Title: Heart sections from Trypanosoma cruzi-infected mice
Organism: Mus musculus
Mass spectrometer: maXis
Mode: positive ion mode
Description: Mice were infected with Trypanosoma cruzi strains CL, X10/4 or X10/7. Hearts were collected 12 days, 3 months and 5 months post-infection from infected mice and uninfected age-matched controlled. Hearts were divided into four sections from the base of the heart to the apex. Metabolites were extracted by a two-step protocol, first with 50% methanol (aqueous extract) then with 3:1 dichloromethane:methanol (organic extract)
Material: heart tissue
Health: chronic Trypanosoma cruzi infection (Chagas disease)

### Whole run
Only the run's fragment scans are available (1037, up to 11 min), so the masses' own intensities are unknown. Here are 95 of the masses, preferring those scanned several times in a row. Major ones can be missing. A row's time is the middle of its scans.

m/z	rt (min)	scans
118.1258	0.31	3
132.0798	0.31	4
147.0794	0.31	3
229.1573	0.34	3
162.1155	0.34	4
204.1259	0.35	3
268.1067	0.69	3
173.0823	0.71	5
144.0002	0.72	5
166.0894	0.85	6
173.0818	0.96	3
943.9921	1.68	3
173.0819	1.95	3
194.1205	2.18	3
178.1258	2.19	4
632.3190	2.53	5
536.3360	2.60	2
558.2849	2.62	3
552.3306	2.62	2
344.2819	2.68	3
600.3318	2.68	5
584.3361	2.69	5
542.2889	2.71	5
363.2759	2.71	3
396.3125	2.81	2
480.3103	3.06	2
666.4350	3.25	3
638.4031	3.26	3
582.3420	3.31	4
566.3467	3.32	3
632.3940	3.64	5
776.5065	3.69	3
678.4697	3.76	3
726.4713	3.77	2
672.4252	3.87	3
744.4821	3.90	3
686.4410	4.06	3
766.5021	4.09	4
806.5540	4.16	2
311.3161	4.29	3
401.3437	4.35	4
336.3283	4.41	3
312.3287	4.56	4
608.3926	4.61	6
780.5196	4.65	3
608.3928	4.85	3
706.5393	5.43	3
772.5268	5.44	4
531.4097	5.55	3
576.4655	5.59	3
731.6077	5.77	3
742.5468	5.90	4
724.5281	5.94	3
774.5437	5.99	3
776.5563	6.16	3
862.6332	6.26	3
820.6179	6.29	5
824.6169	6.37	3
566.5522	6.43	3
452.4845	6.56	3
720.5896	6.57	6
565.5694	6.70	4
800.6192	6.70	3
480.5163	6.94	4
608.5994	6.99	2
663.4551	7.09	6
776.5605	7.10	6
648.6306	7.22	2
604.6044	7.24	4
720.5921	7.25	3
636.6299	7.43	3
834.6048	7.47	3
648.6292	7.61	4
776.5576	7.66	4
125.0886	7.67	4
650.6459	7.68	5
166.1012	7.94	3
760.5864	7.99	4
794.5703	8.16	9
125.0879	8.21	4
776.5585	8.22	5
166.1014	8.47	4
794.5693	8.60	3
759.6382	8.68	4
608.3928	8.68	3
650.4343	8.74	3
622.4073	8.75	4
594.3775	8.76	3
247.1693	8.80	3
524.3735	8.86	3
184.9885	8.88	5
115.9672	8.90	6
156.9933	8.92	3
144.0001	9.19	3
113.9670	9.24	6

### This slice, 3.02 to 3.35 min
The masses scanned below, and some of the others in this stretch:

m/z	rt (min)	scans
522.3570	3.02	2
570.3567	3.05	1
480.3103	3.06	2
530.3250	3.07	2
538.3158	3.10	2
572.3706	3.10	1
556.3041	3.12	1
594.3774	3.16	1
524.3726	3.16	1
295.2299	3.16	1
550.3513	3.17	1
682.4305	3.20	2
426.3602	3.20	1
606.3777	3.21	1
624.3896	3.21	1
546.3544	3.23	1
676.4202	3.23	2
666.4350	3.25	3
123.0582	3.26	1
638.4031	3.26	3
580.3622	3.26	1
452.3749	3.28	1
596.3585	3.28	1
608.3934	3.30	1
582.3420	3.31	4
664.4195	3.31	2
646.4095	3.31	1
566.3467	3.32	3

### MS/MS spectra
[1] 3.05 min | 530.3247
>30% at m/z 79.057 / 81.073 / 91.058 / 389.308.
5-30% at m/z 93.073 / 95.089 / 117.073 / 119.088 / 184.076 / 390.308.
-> Composition C27H49NO7P+; not identified further. A better scan would help confirm this. Some main peaks are unassigned, so the spectrum may be mixed.

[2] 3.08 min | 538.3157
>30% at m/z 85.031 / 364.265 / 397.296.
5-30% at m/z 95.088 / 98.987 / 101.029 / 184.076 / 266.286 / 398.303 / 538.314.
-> Tentative composition C25H49NO9P+. A better scan would help confirm this.

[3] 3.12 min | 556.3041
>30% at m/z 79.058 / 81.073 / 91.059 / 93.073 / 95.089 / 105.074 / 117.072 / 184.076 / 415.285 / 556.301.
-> Precursor loses C2H8NO4P to 415.285. No confident formula. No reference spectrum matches.

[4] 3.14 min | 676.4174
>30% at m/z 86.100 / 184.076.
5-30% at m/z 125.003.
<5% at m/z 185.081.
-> A weak lead: PC 26:3;O2, C34H62NO10P, [M+H]+. Confidence 0.66.

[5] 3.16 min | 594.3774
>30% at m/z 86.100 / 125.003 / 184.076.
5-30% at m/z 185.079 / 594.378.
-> Likely the lipid PC 21:1;O (C29H57NO9P, [M]+). Confidence 0.84.

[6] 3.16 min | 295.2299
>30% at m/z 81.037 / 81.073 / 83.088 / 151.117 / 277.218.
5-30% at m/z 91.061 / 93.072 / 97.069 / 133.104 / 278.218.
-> Precursor loses H2O to 277.218. No confident formula. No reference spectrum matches.

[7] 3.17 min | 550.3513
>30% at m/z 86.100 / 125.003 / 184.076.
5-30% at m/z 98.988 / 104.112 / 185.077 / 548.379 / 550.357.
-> Tentative composition C27H53NO8P+. This ion alone may not settle the call. Confidence 0.57.

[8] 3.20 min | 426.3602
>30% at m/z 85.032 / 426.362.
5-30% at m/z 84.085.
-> Composition C25H48NO4+; not identified further. A better scan would help confirm this. Some main peaks are unassigned, so the spectrum may be mixed.

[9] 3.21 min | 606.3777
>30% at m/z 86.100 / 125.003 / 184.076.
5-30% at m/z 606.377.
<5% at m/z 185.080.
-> A weak lead: PC 22:2;O, C30H56NO9P, [M+H]+. Confidence 0.56.

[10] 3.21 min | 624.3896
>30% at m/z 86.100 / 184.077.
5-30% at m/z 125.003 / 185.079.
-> A weak lead: PC 22:1;O2, C30H58NO10P, [M+H]+. Confidence 0.93.

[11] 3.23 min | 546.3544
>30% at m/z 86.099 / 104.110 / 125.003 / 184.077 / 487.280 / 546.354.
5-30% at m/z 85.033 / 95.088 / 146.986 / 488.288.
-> Composition C26H54NNaO7P+; not identified further. A better scan would help confirm this.

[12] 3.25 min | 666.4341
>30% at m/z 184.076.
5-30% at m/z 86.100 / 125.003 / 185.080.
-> A weak lead: PC 25:1;O2, C33H64NO10P, [M+H]+. Confidence 0.69.

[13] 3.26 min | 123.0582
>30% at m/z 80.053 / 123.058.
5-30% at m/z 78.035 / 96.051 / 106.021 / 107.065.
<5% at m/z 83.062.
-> Precursor loses HNCO to 80.053, CH3NO to 78.035. No confident formula. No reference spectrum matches.

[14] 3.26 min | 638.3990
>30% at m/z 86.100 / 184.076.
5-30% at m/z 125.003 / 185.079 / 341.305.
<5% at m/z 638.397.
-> Tentative composition C31H59NO10P+. The selected precursor is its M+2 isotope peak. Confidence 0.59.

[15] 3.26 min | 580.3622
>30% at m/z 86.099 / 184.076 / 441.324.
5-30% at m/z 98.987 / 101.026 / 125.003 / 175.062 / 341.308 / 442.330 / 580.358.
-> Ion C28H55NO9P+, likely [M+H]+ of C28H54NO9P; structure open. Confidence 0.76. Likely class: Glycerophospholipids.
Fragment ions: 175.062 C10H9NO2+•; 441.324 C25H45O6+; 580.358 C28H55NO9P+ (precursor)

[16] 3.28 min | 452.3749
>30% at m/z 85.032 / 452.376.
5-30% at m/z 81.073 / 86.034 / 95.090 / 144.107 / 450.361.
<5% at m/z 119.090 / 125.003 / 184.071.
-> Tentative composition C27H50NO4+. Some main peaks are unassigned, so the spectrum may be mixed.

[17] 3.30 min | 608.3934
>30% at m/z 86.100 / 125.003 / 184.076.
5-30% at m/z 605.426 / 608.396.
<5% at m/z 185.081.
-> A weak lead: PC 22:1;O, C30H58NO9P, [M+H]+. Confidence 0.65.

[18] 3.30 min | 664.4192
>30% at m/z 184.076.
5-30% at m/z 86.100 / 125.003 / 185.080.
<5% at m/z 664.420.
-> Tentative composition C33H63NO10P+.

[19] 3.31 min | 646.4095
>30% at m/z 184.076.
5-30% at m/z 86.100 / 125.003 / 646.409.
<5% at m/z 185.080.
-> Tentative composition C33H61NO9P+.

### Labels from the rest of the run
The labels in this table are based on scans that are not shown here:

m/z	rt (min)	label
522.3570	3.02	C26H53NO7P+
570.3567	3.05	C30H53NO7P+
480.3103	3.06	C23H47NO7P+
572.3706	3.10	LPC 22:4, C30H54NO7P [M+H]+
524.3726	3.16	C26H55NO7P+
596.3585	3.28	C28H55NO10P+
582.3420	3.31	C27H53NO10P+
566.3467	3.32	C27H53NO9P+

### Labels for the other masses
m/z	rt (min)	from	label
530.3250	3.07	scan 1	probably C27H49NO7P+ (the spectrum may be mixed)
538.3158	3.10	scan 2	tentatively C25H49NO9P+
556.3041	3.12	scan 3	unknown
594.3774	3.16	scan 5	likely PC 21:1;O, C29H57NO9P [M]+
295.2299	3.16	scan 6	unknown
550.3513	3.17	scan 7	tentatively C27H53NO8P+
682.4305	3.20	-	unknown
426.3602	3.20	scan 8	probably C25H48NO4+ (the spectrum may be mixed)
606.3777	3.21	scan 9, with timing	tentatively PC 22:2;O, C30H56NO9P [M+H]+, though it may just be [M+H-H2O]+ of the molecule that gives 624.3896 (tentatively PC 22:1;O2)
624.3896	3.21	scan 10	tentatively PC 22:1;O2, C30H58NO10P [M+H]+
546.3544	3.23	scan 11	probably C26H54NNaO7P+
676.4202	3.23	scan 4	tentatively PC 26:3;O2, C34H62NO10P [M+H]+
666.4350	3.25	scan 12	tentatively PC 25:1;O2, C33H64NO10P [M+H]+
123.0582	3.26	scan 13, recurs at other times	unknown (perhaps background, or a peak's tail)
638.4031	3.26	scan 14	perhaps an isotope peak of C31H59NO10P+
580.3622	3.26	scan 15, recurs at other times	probably C28H54NO9P [M+H]+ (perhaps background, or a peak's tail)
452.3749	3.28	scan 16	tentatively C27H50NO4+ (the spectrum may be mixed)
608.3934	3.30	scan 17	tentatively PC 22:1;O, C30H58NO9P [M+H]+
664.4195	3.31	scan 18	tentatively C33H63NO10P+
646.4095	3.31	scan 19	tentatively C33H61NO9P+